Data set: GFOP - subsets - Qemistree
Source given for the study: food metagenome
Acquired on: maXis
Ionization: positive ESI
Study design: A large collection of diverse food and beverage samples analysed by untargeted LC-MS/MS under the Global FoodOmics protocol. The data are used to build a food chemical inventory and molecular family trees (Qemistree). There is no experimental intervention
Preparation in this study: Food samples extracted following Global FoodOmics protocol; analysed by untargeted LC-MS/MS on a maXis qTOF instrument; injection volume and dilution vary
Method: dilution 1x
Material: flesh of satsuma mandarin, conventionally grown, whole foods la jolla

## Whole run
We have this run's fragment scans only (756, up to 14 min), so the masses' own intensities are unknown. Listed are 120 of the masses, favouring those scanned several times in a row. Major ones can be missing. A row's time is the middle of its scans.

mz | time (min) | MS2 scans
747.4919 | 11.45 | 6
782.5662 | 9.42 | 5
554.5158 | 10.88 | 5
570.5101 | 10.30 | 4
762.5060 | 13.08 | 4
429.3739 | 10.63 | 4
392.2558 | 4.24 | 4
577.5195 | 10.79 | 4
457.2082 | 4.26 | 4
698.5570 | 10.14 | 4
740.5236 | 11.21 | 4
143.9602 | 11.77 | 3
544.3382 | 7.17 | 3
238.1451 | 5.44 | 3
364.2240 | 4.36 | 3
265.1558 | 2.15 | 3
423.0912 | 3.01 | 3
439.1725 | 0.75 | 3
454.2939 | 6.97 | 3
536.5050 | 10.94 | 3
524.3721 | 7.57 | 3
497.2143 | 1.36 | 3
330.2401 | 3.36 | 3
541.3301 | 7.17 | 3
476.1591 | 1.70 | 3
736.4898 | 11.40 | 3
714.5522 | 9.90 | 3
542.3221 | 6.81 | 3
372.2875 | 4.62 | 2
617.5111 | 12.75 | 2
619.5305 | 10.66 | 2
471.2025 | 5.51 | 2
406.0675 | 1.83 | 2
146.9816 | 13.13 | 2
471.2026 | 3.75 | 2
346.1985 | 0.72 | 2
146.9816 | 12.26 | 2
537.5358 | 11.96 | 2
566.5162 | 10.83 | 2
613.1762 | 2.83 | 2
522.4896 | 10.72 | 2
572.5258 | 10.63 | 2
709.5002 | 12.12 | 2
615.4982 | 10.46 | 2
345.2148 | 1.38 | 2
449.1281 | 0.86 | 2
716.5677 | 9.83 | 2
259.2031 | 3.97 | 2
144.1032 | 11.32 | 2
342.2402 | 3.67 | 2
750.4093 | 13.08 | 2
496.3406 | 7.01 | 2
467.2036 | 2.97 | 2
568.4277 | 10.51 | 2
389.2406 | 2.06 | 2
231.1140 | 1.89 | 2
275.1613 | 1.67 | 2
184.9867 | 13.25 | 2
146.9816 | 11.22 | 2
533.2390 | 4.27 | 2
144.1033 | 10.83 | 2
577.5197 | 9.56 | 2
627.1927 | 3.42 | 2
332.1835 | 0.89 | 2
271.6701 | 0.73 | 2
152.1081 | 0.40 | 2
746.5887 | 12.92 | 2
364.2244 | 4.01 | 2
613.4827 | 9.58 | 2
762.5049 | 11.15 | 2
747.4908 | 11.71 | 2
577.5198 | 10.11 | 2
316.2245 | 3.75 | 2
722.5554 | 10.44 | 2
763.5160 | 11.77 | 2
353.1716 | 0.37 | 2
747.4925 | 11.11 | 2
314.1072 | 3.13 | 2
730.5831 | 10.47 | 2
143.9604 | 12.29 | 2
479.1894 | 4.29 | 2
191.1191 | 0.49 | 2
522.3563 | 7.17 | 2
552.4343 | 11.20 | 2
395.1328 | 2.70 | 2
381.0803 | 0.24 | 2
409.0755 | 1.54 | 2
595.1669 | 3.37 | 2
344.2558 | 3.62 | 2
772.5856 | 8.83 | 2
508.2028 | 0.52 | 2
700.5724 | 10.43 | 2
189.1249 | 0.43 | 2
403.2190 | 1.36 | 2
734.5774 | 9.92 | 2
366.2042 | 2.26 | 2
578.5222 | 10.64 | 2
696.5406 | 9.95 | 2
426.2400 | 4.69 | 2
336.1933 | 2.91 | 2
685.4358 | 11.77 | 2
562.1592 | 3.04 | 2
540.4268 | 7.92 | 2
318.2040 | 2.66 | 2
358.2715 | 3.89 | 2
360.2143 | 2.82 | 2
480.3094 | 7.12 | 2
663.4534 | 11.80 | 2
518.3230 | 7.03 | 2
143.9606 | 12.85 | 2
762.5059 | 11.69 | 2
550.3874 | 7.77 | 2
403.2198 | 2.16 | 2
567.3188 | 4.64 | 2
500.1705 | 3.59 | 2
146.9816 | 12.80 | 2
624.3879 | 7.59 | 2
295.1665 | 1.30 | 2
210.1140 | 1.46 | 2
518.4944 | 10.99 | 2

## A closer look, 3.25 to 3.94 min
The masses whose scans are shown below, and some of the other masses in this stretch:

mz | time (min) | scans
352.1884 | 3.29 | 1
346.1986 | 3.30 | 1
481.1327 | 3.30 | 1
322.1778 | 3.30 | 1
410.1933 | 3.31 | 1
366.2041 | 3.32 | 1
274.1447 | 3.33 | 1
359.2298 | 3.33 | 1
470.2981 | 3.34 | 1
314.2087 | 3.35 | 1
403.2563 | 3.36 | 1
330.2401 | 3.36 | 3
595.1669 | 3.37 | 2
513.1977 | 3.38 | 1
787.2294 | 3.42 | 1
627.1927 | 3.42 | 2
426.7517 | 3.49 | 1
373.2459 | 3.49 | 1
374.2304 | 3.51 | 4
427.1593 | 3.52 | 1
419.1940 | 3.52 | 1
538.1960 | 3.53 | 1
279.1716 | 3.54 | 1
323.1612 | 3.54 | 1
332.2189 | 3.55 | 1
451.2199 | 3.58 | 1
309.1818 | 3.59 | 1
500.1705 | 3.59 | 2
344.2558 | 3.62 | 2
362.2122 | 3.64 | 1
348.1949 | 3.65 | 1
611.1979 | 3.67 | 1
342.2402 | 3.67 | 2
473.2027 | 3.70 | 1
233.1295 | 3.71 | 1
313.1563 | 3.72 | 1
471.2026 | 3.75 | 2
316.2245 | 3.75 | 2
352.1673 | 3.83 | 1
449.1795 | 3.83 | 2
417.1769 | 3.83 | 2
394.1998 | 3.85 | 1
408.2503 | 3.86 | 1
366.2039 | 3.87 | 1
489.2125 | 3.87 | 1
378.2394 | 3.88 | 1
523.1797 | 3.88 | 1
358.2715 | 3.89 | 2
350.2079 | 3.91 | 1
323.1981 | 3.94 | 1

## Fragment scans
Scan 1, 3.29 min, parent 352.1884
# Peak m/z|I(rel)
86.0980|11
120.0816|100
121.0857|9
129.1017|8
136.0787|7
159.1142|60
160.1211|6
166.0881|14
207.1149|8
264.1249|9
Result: [M+H]+ of C17H25N3O5; a weak lead is Ser-Val-Phe, CC(C)C(NC(=O)C(N)CO)C(=O)NC(Cc1ccccc1)C(=O)O or something close to it. Confidence 0.53.
Fragment ions: m/z 264.1249 C14H18NO4+; m/z 207.1149 C11H15N2O2+; m/z 166.0881 C9H12NO2+; m/z 159.1142 C7H15N2O2+; m/z 129.1017 C6H13N2O+; m/z 120.0816 C8H10N+; m/z 86.0980 C5H12N+

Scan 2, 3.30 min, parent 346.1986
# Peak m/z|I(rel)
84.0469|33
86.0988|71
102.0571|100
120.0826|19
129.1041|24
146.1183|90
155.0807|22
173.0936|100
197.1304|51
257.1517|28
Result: Likely formula C15H27N3O6 ([M+H]+, ion C15H28N3O6+). Confidence 0.94.
Candidates for C15H27N3O6 [M+H]+, with the chance of each: COC(=O)C(CC(C)C)NC(=O)C(CCC(=O)O)NC(=O)C(C)N (in silico) (11%); CCC(C)C(NC(=O)C(CCC(=O)O)NC(=O)C(C)N)C(=O)OC (in silico) (5%); COC(=O)C(CC(C)C)NC(=O)C(C)NC(=O)C(N)CCC(=O)O (in silico) (3%); other (81%)
Fragment ions: m/z 257.1517 C12H21N2O4+; m/z 197.1304 C10H17N2O2+; m/z 173.0936 C7H13N2O3+; m/z 146.1183 C7H16NO2+; m/z 129.1041 C6H13N2O+; m/z 120.0826 C8H10N+; m/z 102.0571 C4H8NO2+

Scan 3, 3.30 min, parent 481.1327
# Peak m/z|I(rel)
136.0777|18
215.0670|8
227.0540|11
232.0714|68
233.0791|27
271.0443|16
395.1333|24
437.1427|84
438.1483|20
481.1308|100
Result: Likely formula C20H26O12 ([M+Na]+, ion C20H26NaO12+). Confidence 0.94. Likely class: Organooxygen compounds.
Candidates for C20H26O12 [M+Na]+, with the chance of each: COc1cc(C=CCO)cc(OC)c1OC1OC(COC(=O)CC(=O)O)C(O)C(O)C1O (in silico) (19%); other (81%)
Fragment ions: m/z 481.1308 C20H26NaO12+ (precursor); m/z 437.1427 C19H26NaO10+; m/z 395.1333 C17H24NaO9+; m/z 233.0791 C11H14NaO4+; m/z 227.0540 C8H12NaO6+

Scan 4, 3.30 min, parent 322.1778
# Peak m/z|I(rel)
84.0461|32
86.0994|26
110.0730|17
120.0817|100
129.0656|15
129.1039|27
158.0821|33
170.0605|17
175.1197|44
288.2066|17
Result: By mass alone: 84.0461 C4H6NO+. Often a marker: 84.0461 (glutamate or glutamine fragment); isomers are possible.

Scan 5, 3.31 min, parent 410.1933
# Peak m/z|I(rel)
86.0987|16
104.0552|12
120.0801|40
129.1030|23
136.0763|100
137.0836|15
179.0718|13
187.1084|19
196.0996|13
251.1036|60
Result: Best ion formula, uncertain: C19H28N3O7+. Confidence 0.59.
Candidates for C19H27N3O7 [M+H]+, with the chance of each: Asp-Tyr-Ile, CCC(C)C(NC(=O)C(Cc1ccc(O)cc1)NC(=O)C(N)CC(=O)O)C(=O)O (21%); Tyr-Asp-Ile, CCC(C)C(NC(=O)C(CC(=O)O)NC(=O)C(N)Cc1ccc(O)cc1)C(=O)O (10%); Tyr-Asp-Leu, CC(C)CC(NC(=O)C(CC(=O)O)NC(=O)C(N)Cc1ccc(O)cc1)C(=O)O (10%); Asp-Tyr-Leu, CC(C)CC(NC(=O)C(Cc1ccc(O)cc1)NC(=O)C(N)CC(=O)O)C(=O)O (5%); other (54%)
Fragment ions: m/z 251.1036 C12H15N2O4+; m/z 196.0996 C10H14NO3+; m/z 187.1084 C8H15N2O3+; m/z 179.0718 C10H11O3+; m/z 136.0763 C8H10NO+; m/z 129.1030 C6H13N2O+

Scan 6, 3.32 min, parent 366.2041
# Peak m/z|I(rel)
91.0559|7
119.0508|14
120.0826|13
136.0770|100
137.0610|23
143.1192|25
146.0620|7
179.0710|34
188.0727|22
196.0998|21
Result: Likely formula C18H27N3O5 ([M+H]+, ion C18H28N3O5+). Confidence 0.81.
Fragment ions: m/z 196.0998 C10H14NO3+; m/z 188.0727 C11H10NO2+; m/z 179.0710 C10H11O3+; m/z 146.0620 C9H8NO+; m/z 143.1192 C7H15N2O+; m/z 137.0610 C8H9O2+; m/z 136.0770 C8H10NO+; m/z 120.0826 C8H10N+; m/z 119.0508 C8H7O+; m/z 91.0559 C7H7+

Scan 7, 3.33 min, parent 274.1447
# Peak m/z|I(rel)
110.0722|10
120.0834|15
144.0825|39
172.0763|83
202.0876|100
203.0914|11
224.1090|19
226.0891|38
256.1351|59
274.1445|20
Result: Likely formula C16H19NO3 ([M+H]+, ion C16H20NO3+). Confidence 0.91. Likely class: Quinolines and derivatives.
Candidates, with the chance of each: COc1c(CC2OC2(C)C)c(=O)n(C)c2ccccc12 as [M+H]+ (14%); Edulinine, COc1c(CC(O)C(C)(C)O)c(=O)n(C)c2ccccc12 as [M+H-H2O]+ (11%); Orijanone, COc1c(CC(=O)C(C)C)c(=O)n(C)c2ccccc12 as [M+H]+ (11%); COc1c2c(nc3c(C)cccc13)OC(C(C)(C)O)C2 as [M+H]+ (in silico) (6%); other (58%)
Fragment ions: m/z 274.1445 C16H20NO3+ (precursor); m/z 256.1351 C16H18NO2+; m/z 226.0891 C14H12NO2+; m/z 224.1090 C15H14NO+; m/z 202.0876 C12H12NO2+; m/z 172.0763 C11H10NO+; m/z 144.0825 C10H10N+

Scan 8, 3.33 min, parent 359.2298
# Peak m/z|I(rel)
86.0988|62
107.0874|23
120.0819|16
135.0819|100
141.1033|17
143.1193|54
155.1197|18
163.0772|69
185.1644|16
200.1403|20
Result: By mass alone: 120.0819 C8H10N+, 107.0874 C8H11+. Often a marker: 120.0819 (phenylalanine immonium); isomers are possible.

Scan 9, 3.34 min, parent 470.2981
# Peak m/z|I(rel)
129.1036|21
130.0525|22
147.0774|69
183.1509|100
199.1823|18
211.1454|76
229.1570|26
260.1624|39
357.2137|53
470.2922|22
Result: Likely formula C22H39N5O6 ([M+H]+, ion C22H40N5O6+). Confidence 0.92. Likely class: Polypeptides.
Fragment ions: m/z 357.2137 C16H29N4O5+; m/z 260.1624 C11H22N3O4+; m/z 229.1570 C11H21N2O3+; m/z 211.1454 C11H19N2O2+; m/z 199.1823 C11H23N2O+; m/z 183.1509 C10H19N2O+; m/z 147.0774 C5H11N2O3+; m/z 130.0525 C5H8NO3+; m/z 129.1036 C6H13N2O+

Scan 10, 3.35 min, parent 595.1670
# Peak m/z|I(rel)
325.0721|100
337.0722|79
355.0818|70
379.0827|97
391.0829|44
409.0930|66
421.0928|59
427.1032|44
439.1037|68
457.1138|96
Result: Level 2: Vicenin 2 | C27H30O15 | [M+H]+ | c1(C2OC(CO)C(O)C(O)C2O)c(O)c(C2OC(CO)C(O)C(O)C2O)c2oc(-c3ccc(O)cc3)cc(=O)c2c1O Alternative with the same formula: 5,7-dihydroxy-3-(4-hydroxyphenyl)-6,8-bis[3,4,5-trihydroxy-6-(hydroxymethyl)oxan-2-yl]chromen-4-one (O=c1c(-c2ccc(O)cc2)coc2c(C3OC(CO)C(O)C(O)C3O)c(O)c(C3OC(CO)C(O)C(O)C3O)c(O)c12). Belongs to Phenylpropanoids and polyketides / Flavonoids.
Fragment ions: m/z 457.1138 C23H21O10+; m/z 427.1032 C22H19O9+; m/z 355.0818 C19H15O7+; m/z 337.0722 C19H13O6+; m/z 325.0721 C18H13O6+

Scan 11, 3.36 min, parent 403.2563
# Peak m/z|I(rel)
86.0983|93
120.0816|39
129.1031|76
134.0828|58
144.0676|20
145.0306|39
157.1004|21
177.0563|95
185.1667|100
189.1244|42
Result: By mass alone: 86.0983 C5H12N+. Often a marker: 86.0983 (leucine or isoleucine immonium); isomers are possible.

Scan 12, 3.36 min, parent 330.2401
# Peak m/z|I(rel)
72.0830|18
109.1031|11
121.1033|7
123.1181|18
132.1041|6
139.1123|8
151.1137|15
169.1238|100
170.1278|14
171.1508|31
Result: Likely formula C16H31N3O4 ([M+H]+, ion C16H32N3O4+). A better scan would help confirm this. Confidence 0.85.
Fragment ions: m/z 171.1508 C9H19N2O+; m/z 169.1238 C10H17O2+; m/z 151.1137 C10H15O+; m/z 139.1123 C9H15O+; m/z 132.1041 C6H14NO2+; m/z 123.1181 C9H15+; m/z 121.1033 C9H13+; m/z 109.1031 C8H13+

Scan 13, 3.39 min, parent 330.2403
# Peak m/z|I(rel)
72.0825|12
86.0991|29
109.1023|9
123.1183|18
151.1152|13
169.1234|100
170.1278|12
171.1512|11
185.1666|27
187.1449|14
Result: Likely formula C16H31N3O4 ([M+H]+, ion C16H32N3O4+). A better scan would help confirm this. Confidence 0.84.
Fragment ions: m/z 187.1449 C9H19N2O2+; m/z 185.1666 C10H21N2O+; m/z 171.1512 C9H19N2O+; m/z 169.1234 C10H17O2+; m/z 123.1183 C9H15+; m/z 109.1023 C8H13+; m/z 72.0825 C4H10N+

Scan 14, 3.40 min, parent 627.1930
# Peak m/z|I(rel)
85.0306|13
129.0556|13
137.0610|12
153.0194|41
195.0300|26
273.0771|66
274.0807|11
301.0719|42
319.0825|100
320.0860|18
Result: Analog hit: a known compound | CC1OC(OCC2OC(Oc3cc(O)cc4c3C(=O)C(O)(Cc3ccc(O)cc3)O4)C(O)C(O)C2O)C(O)C(O)C1O | [M+H]+ | delta +30.0106 | +CH2O. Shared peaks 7, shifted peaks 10. Likely C28H34O16, observed as [M+H]+. The link is tentative.
Fragment ions: m/z 319.0825 C16H15O7+; m/z 301.0719 C16H13O6+; m/z 273.0771 C15H13O5+; m/z 153.0194 C7H5O4+; m/z 137.0610 C8H9O2+; m/z 129.0556 C6H9O3+; m/z 85.0306 C4H5O2+

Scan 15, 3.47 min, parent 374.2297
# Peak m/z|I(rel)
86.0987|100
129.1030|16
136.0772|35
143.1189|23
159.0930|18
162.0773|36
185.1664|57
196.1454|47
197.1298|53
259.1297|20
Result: Best ion formula, uncertain: C17H32N3O6+. Confidence 0.55.
Candidates for C17H31N3O6 [M+H]+, with the chance of each: Leu-Glu-Leu, CC(C)CC(N)C(=O)NC(CCC(=O)O)C(=O)NC(CC(C)C)C(=O)O (8%); Ile-Glu-Ile, CCC(C)C(N)C(=O)NC(CCC(=O)O)C(=O)NC(C(=O)O)C(C)CC (8%); Leu-Glu-Ile, CCC(C)C(NC(=O)C(CCC(=O)O)NC(=O)C(N)CC(C)C)C(=O)O (7%); Glu-Ile-Leu, CCC(C)C(NC(=O)C(N)CCC(=O)O)C(=O)NC(CC(C)C)C(=O)O (5%); other (72%)
Fragment ions: m/z 259.1297 C11H19N2O5+; m/z 197.1298 C10H17N2O2+; m/z 196.1454 C10H18N3O+; m/z 185.1664 C10H21N2O+; m/z 162.0773 C6H12NO4+; m/z 159.0930 C10H11N2+; m/z 143.1189 C7H15N2O+; m/z 136.0772 C8H10NO+; m/z 129.1030 C6H13N2O+; m/z 86.0987 C5H12N+

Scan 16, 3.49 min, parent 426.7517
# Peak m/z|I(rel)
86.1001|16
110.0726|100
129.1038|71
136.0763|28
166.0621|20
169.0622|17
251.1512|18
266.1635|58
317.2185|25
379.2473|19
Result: Not annotated.

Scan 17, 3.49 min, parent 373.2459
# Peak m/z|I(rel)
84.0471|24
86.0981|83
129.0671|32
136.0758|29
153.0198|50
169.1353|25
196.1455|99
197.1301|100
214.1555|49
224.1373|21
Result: Likely formula C17H32N4O5 ([M+H]+, ion C17H33N4O5+). Confidence 0.94.
Candidates for C17H32N4O5 [M+H]+, with the chance of each: Gln-Ile-Leu, CCC(C)C(NC(=O)C(N)CCC(N)=O)C(=O)NC(CC(C)C)C(=O)O (13%); Gln-Leu-Leu, CC(C)CC(NC(=O)C(CC(C)C)NC(=O)C(N)CCC(N)=O)C(=O)O (12%); Gln-Leu-Ile, CCC(C)C(NC(=O)C(CC(C)C)NC(=O)C(N)CCC(N)=O)C(=O)O (8%); Gln-Ile-Ile, CCC(C)C(NC(=O)C(NC(=O)C(N)CCC(N)=O)C(C)CC)C(=O)O (6%); other (61%)
Fragment ions: m/z 214.1555 C10H20N3O2+; m/z 197.1301 C10H17N2O2+; m/z 196.1455 C10H18N3O+; m/z 169.1353 C9H17N2O+; m/z 153.0198 C7H5O4+; m/z 136.0758 C8H10NO+; m/z 129.0671 C5H9N2O2+; m/z 86.0981 C5H12N+

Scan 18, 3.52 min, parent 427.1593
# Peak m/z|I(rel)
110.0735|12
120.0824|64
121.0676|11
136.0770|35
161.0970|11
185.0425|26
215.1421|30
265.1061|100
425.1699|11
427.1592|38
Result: Neutral losses: C6H10O5 to 265.1061. By mass alone: 120.0824 C8H10N+. Often a marker: 120.0824 (phenylalanine immonium); isomers are possible.

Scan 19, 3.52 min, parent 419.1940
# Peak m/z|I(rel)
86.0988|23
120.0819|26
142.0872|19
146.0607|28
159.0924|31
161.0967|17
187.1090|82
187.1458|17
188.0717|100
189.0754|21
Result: Likely CC(C)C(NC(=O)C(N)CC(=O)O)C(=O)NC(Cc1c[nH]c2ccccc12)C(=O)O or a close isomer (C20H26N4O6, [M+H]+). Confidence 0.73. Likely class: Polypeptides.
Fragment ions: m/z 188.0717 C11H10NO2+; m/z 187.1458 C9H19N2O2+; m/z 187.1090 C8H15N2O3+; m/z 161.0967 C11H13O+; m/z 159.0924 C10H11N2+; m/z 146.0607 C9H8NO+; m/z 142.0872 C7H12NO2+; m/z 120.0819 C8H10N+

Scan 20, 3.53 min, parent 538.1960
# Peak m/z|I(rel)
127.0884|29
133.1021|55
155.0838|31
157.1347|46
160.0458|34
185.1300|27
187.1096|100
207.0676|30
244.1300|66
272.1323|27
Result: Ion formula C25H32NO12+; adduct and structure open. A better scan would help confirm this.

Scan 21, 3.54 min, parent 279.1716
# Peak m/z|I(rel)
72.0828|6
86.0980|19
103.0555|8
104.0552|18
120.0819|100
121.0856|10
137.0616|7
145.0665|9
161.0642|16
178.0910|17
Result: Likely formula C15H22N2O3 ([M+H]+, ion C15H23N2O3+). Confidence 0.94. Likely class: Carboxylic acids and derivatives.
Candidates for C15H22N2O3 [M+H]+, with the chance of each: H-Phe-Leu-OH, CC(C)CC(NC(=O)C(N)Cc1ccccc1)C(=O)O (15%); Phenylalanylisoleucine, CCC(C)C(NC(=O)C(N)Cc1ccccc1)C(=O)O (6%); other (79%)
Fragment ions: m/z 145.0665 C10H9O+; m/z 137.0616 C8H9O2+; m/z 120.0819 C8H10N+; m/z 103.0555 C8H7+; m/z 86.0980 C5H12N+; m/z 72.0828 C4H10N+

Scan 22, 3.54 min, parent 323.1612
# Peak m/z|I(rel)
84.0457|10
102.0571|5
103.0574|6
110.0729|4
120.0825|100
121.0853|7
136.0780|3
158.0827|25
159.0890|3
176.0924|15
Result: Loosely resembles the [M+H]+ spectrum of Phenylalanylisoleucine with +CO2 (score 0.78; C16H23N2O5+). Neutral losses: C8H13NO5 to 120.0825. By mass alone: 120.0825 C8H10N+, 102.0571 C4H8NO2+, 84.0457 C4H6NO+. Often a marker: 120.0825 (phenylalanine immonium); isomers are possible.

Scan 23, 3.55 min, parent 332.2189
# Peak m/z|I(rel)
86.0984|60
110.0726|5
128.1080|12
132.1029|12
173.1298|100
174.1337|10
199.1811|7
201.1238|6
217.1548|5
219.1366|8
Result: Likely formula C15H29N3O5 ([M+H]+, ion C15H30N3O5+). Confidence 0.95. Likely class: Carboxylic acids and derivatives.
Candidates for C15H29N3O5 [M+H]+, with the chance of each: Ser-Ile-Ile, CCC(C)C(NC(=O)C(NC(=O)C(N)CO)C(C)CC)C(=O)O (16%); Ser-Ile-Leu, CCC(C)C(NC(=O)C(N)CO)C(=O)NC(CC(C)C)C(=O)O (10%); Ser-Leu-Leu, CC(C)CC(NC(=O)C(CC(C)C)NC(=O)C(N)CO)C(=O)O (4%); Ser-Leu-Ile, CCC(C)C(NC(=O)C(CC(C)C)NC(=O)C(N)CO)C(=O)O (4%); other (66%)
Fragment ions: m/z 219.1366 C9H19N2O4+; m/z 217.1548 C10H21N2O3+; m/z 201.1238 C9H17N2O3+; m/z 199.1811 C11H23N2O+; m/z 173.1298 C8H17N2O2+; m/z 132.1029 C6H14NO2+; m/z 128.1080 C7H14NO+; m/z 110.0726 C5H8N3+; m/z 86.0984 C5H12N+

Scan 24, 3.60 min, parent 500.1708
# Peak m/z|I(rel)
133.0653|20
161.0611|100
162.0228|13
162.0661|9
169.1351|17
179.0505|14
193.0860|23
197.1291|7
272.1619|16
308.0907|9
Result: Likely formula C21H29N3O9S ([M+H]+, ion C21H30N3O9S+). Confidence 0.95. Likely class: Carboxylic acids and derivatives.
Candidates for C21H29N3O9S [M+H]+, with the chance of each: S-sinapylglutathione, COc1cc(C=CCSCC(NC(=O)CCC(N)C(=O)O)C(=O)NCC(=O)O)cc(OC)c1O (43%); sinapyl-glutathione, COc1cc(C=CCNC(CCC(=O)NC(CS)C(=O)NCC(=O)O)C(=O)O)cc(OC)c1O (6%); other (51%)
Fragment ions: m/z 272.1619 C12H22N3O4+; m/z 197.1291 C10H17N2O2+; m/z 169.1351 C9H17N2O+; m/z 162.0228 C5H8NO3S+; m/z 161.0611 C10H9O2+; m/z 133.0653 C9H9O+

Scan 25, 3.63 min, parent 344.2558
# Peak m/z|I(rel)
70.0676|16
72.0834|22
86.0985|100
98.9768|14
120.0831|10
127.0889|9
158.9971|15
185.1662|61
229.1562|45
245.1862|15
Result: Likely formula C17H33N3O4 ([M+H]+, ion C17H34N3O4+). Confidence 0.91.
Fragment ions: m/z 245.1862 C12H25N2O3+; m/z 229.1562 C11H21N2O3+; m/z 185.1662 C10H21N2O+; m/z 127.0889 C6H11N2O+; m/z 120.0831 C8H10N+; m/z 86.0985 C5H12N+

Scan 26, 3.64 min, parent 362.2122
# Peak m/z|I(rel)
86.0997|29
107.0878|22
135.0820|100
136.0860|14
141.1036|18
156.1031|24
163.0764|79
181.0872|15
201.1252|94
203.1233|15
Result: Ranked ion formulas (unconfirmed): C16H32N3O4S+, score 0.12. By mass alone: 107.0878 C8H11+.

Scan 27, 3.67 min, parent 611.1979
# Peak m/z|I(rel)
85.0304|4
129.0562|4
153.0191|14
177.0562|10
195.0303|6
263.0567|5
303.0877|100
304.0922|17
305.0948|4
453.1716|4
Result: [M+H]+ of C28H34O15; a weak lead is Hesperidin, COc1ccc(C2CC(=O)c3c(O)cc(OC4OC(COC5OC(C)C(O)C(O)C5O)C(O)C(O)C4O)cc3O2)cc1O or something close to it. Confidence 0.50. Likely class: Flavonoids.
Fragment ions: m/z 303.0877 C16H15O6+; m/z 263.0567 C13H11O6+; m/z 195.0303 C9H7O5+; m/z 177.0562 C10H9O3+; m/z 153.0191 C7H5O4+; m/z 129.0562 C6H9O3+

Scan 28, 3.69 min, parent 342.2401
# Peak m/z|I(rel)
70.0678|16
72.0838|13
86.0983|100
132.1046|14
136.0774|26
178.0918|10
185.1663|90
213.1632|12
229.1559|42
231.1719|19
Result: Best ion formula, uncertain: C17H32N3O4+. A better scan would help confirm this. Confidence 0.85.
Fragment ions: m/z 231.1719 C11H23N2O3+; m/z 229.1559 C11H21N2O3+; m/z 213.1632 C11H21N2O2+; m/z 185.1663 C10H21N2O+; m/z 136.0774 C8H10NO+; m/z 86.0983 C5H12N+

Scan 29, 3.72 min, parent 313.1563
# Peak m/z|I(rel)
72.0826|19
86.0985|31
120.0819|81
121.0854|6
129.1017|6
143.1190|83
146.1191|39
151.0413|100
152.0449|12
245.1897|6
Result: [M+H]+ of C18H20N2O3; a weak lead is Phe-Phe, NC(Cc1ccccc1)C(=O)NC(Cc1ccccc1)C(=O)O or something close to it. Confidence 0.56.
Candidates for C18H20N2O3 [M+H]+, with the chance of each: Phe-Phe, NC(Cc1ccccc1)C(=O)NC(Cc1ccccc1)C(=O)O (34%); other (66%)
Fragment ions: m/z 151.0413 C8H7O3+; m/z 143.1190 C7H15N2O+; m/z 129.1017 C6H13N2O+; m/z 120.0819 C8H10N+; m/z 86.0985 C5H12N+; m/z 72.0826 C4H10N+

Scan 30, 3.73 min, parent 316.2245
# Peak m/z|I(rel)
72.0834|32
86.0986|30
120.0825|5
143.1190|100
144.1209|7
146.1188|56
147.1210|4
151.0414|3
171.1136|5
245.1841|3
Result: Likely formula C15H29N3O4 ([M+H]+, ion C15H30N3O4+). Confidence 0.95.
Fragment ions: m/z 171.1136 C8H15N2O2+; m/z 146.1188 C7H16NO2+; m/z 143.1190 C7H15N2O+; m/z 120.0825 C8H10N+; m/z 86.0986 C5H12N+

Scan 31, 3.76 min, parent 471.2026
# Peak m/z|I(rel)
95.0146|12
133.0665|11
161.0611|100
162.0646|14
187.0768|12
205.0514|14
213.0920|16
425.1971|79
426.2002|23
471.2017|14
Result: Tentative: Limonin (C26H30O8, [M+H]+), CC12C(=O)CC3C(C)(C)OC4CC(=O)OCC43C1CCC1(C)C(c3ccoc3)OC(=O)C3OC312, or a close isomer. Class: Lipids and lipid-like molecules > Prenol lipids.
Fragment ions: m/z 471.2017 C26H31O8+ (precursor); m/z 425.1971 C25H29O6+; m/z 213.0920 C14H13O2+; m/z 205.0514 C11H9O4+; m/z 187.0768 C12H11O2+; m/z 161.0611 C10H9O2+; m/z 133.0665 C9H9O+; m/z 95.0146 C5H3O2+

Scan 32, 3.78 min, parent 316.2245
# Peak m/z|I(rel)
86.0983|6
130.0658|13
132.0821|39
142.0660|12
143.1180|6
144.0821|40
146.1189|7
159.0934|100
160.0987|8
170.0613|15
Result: Likely formula C15H29N3O4 ([M+H]+, ion C15H30N3O4+). A better scan would help confirm this. Confidence 0.92.
Fragment ions: m/z 170.0613 C11H8NO+; m/z 159.0934 C10H11N2+; m/z 146.1189 C7H16NO2+; m/z 144.0821 C10H10N+; m/z 143.1180 C7H15N2O+; m/z 142.0660 C10H8N+; m/z 132.0821 C9H10N+; m/z 130.0658 C9H8N+; m/z 86.0983 C5H12N+

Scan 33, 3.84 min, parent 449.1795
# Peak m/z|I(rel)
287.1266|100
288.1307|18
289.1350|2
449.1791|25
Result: Likely formula C21H30O9 ([M+Na]+, ion C21H30NaO9+). Confidence 0.93.
Fragment ions: m/z 449.1791 C21H30NaO9+ (precursor); m/z 287.1266 C15H20NaO4+

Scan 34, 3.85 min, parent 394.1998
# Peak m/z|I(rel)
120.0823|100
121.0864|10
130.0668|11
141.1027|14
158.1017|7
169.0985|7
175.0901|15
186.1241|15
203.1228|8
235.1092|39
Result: Likely formula C19H27N3O6 ([M+H]+, ion C19H28N3O6+). Confidence 0.94. Likely class: Polypeptides.
Candidates for C19H27N3O6 [M+H]+, with the chance of each: Asp-Phe-Ile, CCC(C)C(NC(=O)C(Cc1ccccc1)NC(=O)C(N)CC(=O)O)C(=O)O (8%); Asp-Phe-Leu, CC(C)CC(NC(=O)C(Cc1ccccc1)NC(=O)C(N)CC(=O)O)C(=O)O (6%); other (86%)
Fragment ions: m/z 235.1092 C12H15N2O3+; m/z 186.1241 C8H16N3O2+; m/z 169.0985 C8H13N2O2+; m/z 141.1027 C7H13N2O+; m/z 130.0668 C9H8N+; m/z 120.0823 C8H10N+

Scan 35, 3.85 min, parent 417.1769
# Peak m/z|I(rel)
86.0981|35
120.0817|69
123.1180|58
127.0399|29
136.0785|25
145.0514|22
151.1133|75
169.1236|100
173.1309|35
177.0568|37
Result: By mass alone: 123.1180 C9H15+, 86.0981 C5H12N+. Often a marker: 86.0981 (leucine or isoleucine immonium); isomers are possible.

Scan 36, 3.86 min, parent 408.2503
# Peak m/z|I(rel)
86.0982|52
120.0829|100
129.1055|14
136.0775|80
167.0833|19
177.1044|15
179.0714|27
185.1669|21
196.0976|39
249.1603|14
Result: Likely formula C21H33N3O5 ([M+H]+, ion C21H34N3O5+). Confidence 0.94. Likely class: Polypeptides.
Fragment ions: m/z 249.1603 C14H21N2O2+; m/z 196.0976 C10H14NO3+; m/z 185.1669 C10H21N2O+; m/z 179.0714 C10H11O3+; m/z 177.1044 C10H13N2O+; m/z 167.0833 C8H11N2O2+; m/z 136.0775 C8H10NO+; m/z 120.0829 C8H10N+; m/z 86.0982 C5H12N+

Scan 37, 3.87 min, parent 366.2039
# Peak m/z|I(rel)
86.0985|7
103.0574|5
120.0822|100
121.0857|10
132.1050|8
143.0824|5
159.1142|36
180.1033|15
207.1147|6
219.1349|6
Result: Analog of Phenylalanylisoleucine (CCC(C)C(NC(=O)C(N)Cc1ccccc1)C(=O)O); mass difference +87.0320, +C3H5NO2. 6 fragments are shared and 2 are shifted. Ion C18H28N3O5+, neutral C18H27N3O5. The formula is firmer than the structure.
Fragment ions: m/z 219.1349 C9H19N2O4+; m/z 207.1147 C11H15N2O2+; m/z 180.1033 C10H14NO2+; m/z 120.0822 C8H10N+; m/z 86.0985 C5H12N+

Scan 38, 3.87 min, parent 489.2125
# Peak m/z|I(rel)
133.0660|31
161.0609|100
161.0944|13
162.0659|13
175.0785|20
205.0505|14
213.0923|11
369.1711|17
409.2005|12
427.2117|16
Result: Likely formula C26H32O9 ([M+H]+, ion C26H33O9+). Confidence 0.79.
Candidates for C26H32O9 [M+H]+, with the chance of each: CC1(C)OC(=O)CC(O)C2(C)C1CC(=O)C1(C)C2C(O)CC2(C)C(c3ccoc3)OC(=O)C3OC321 (47%); isolimonoic acid, CC1(C)OCC2(C(O)CC(=O)O)C1CC(=O)C1(C)C2CCC2(C)C(c3ccoc3)OC(=O)C3OC321 (7%); Ichangin, CC(C)(O)C1CC(=O)C2(C)C(CCC3(C)C(c4ccoc4)OC(=O)C4OC432)C12COC(=O)CC2O (3%); other (43%)
Fragment ions: m/z 427.2117 C25H31O6+; m/z 409.2005 C25H29O5+; m/z 369.1711 C22H25O5+; m/z 213.0923 C14H13O2+; m/z 205.0505 C11H9O4+; m/z 175.0785 C11H11O2+; m/z 161.0609 C10H9O2+; m/z 133.0660 C9H9O+

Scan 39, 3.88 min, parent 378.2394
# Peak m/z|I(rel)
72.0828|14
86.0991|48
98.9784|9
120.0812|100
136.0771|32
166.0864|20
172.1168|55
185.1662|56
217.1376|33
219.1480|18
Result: [M+H]+ of C20H31N3O4; a weak lead is Val-Leu-Phe, CC(C)CC(NC(=O)C(N)C(C)C)C(=O)NC(Cc1ccccc1)C(=O)O or something close to it. Confidence 0.51. Likely class: Polypeptides.
Fragment ions: m/z 185.1662 C10H21N2O+; m/z 166.0864 C9H12NO2+; m/z 136.0771 C8H10NO+; m/z 120.0812 C8H10N+; m/z 72.0828 C4H10N+

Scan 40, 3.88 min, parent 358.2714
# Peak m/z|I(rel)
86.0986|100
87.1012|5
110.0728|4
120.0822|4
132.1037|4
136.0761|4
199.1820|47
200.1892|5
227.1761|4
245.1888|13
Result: Likely formula C18H35N3O4 ([M+H]+, ion C18H36N3O4+). Confidence 0.97.
Candidates for C18H35N3O4 [M+H]+, with the chance of each: Leu-leu-leu, CC(C)CC(N)C(=O)NC(CC(C)C)C(=O)NC(CC(C)C)C(=O)O (15%); Ile-Ile-Ile, CCC(C)C(N)C(=O)NC(C(=O)NC(C(=O)O)C(C)CC)C(C)CC (4%); other (81%)
Fragment ions: m/z 245.1888 C12H25N2O3+; m/z 227.1761 C12H23N2O2+; m/z 199.1820 C11H23N2O+; m/z 136.0761 C8H10NO+; m/z 132.1037 C6H14NO2+; m/z 86.0986 C5H12N+

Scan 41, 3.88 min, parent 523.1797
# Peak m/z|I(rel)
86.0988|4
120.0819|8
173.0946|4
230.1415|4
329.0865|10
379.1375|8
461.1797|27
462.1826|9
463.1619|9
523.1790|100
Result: Neutral losses: C2H4O2 to 463.1619. By mass alone: 120.0819 C8H10N+. Often a marker: 120.0819 (phenylalanine immonium); isomers are possible.

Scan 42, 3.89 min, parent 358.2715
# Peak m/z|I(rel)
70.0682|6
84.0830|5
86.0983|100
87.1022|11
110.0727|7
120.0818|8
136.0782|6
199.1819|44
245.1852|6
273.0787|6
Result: Likely formula C18H35N3O4 ([M+H]+, ion C18H36N3O4+). Confidence 0.95.
Candidates for C18H35N3O4 [M+H]+, with the chance of each: Leu-leu-leu, CC(C)CC(N)C(=O)NC(CC(C)C)C(=O)NC(CC(C)C)C(=O)O (15%); Ile-Ile-Ile, CCC(C)C(N)C(=O)NC(C(=O)NC(C(=O)O)C(C)CC)C(C)CC (4%); other (81%)
Fragment ions: m/z 199.1819 C11H23N2O+; m/z 136.0782 C8H10NO+; m/z 120.0818 C8H10N+; m/z 110.0727 C5H8N3+; m/z 86.0983 C5H12N+; m/z 84.0830 C5H10N+

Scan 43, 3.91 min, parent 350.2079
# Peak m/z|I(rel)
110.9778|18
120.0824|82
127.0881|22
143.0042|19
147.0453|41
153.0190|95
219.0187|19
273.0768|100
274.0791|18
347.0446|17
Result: Likely formula C18H27N3O4 ([M+H]+, ion C18H28N3O4+). A better scan would help confirm this. Confidence 0.85.
Candidates for C18H27N3O4 [M+H]+, with the chance of each: Leu-Ala-Phe, CC(C)CC(N)C(=O)NC(C)C(=O)NC(Cc1ccccc1)C(=O)O (5%); Ile-Ala-Phe, CCC(C)C(N)C(=O)NC(C)C(=O)NC(Cc1ccccc1)C(=O)O (5%); other (90%)
Fragment ions: m/z 153.0190 C7H5O4+; m/z 147.0453 C9H7O2+; m/z 127.0881 C6H11N2O+; m/z 120.0824 C8H10N+

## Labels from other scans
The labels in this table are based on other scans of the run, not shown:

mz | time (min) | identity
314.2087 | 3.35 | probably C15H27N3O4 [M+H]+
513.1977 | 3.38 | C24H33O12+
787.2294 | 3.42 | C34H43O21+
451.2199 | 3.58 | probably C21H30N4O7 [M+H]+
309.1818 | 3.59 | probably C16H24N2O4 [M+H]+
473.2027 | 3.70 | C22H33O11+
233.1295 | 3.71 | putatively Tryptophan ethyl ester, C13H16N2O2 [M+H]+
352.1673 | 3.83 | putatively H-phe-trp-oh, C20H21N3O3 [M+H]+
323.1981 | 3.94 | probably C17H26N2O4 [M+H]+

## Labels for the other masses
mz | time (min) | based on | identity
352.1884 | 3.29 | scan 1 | tentatively Ser-Val-Phe or an isomer, C17H25N3O5 [M+H]+
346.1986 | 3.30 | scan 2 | probably C15H27N3O6 [M+H]+
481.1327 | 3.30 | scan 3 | probably C20H26O12 [M+Na]+
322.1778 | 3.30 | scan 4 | unknown
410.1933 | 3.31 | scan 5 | tentatively C19H28N3O7+
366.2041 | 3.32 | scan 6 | probably C18H27N3O5 [M+H]+
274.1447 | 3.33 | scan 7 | probably C16H19NO3 [M+H]+
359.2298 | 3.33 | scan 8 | unknown
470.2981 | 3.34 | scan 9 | probably C22H39N5O6 [M+H]+
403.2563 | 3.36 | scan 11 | unknown
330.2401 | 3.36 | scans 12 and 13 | probably C16H31N3O4 [M+H]+
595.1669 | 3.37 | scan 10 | putatively Vicenin 2 or an isomer, C27H30O15 [M+H]+
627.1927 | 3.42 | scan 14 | probably C28H34O16 [M+H]+
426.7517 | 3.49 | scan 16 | unknown
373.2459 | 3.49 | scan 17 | probably C17H32N4O5 [M+H]+
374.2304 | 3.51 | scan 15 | tentatively C17H32N3O6+
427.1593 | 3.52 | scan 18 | unknown
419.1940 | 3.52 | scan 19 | likely CC(C)C(NC(=O)C(N)CC(=O)O)C(=O)NC(Cc1c[nH]c2ccccc12)C(=O)O or an isomer, C20H26N4O6 [M+H]+
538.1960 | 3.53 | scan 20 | probably C25H32NO12+
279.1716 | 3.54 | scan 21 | probably C15H22N2O3 [M+H]+
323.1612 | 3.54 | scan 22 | unknown
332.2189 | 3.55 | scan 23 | probably C15H29N3O5 [M+H]+
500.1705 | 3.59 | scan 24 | probably C21H29N3O9S [M+H]+
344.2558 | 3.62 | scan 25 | probably C17H33N3O4 [M+H]+
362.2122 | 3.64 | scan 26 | unknown
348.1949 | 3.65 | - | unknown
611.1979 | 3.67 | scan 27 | tentatively Hesperidin or an isomer, C28H34O15 [M+H]+
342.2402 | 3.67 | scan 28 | tentatively C17H32N3O4+
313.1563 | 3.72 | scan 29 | tentatively Phe-Phe or an isomer, C18H20N2O3 [M+H]+
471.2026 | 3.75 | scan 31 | tentatively Limonin or an isomer, C26H30O8 [M+H]+
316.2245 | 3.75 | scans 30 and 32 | probably C15H29N3O4 [M+H]+
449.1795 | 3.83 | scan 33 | probably C21H30O9 [M+Na]+
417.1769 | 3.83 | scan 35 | unknown
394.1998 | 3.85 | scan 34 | probably C19H27N3O6 [M+H]+
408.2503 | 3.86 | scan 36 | probably C21H33N3O5 [M+H]+
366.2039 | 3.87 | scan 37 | C18H28N3O5+
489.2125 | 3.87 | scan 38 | probably C26H32O9 [M+H]+
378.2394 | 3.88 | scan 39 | tentatively Val-Leu-Phe or an isomer, C20H31N3O4 [M+H]+
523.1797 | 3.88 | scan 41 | unknown
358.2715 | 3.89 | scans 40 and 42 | probably C18H35N3O4 [M+H]+
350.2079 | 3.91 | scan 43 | probably C18H27N3O4 [M+H]+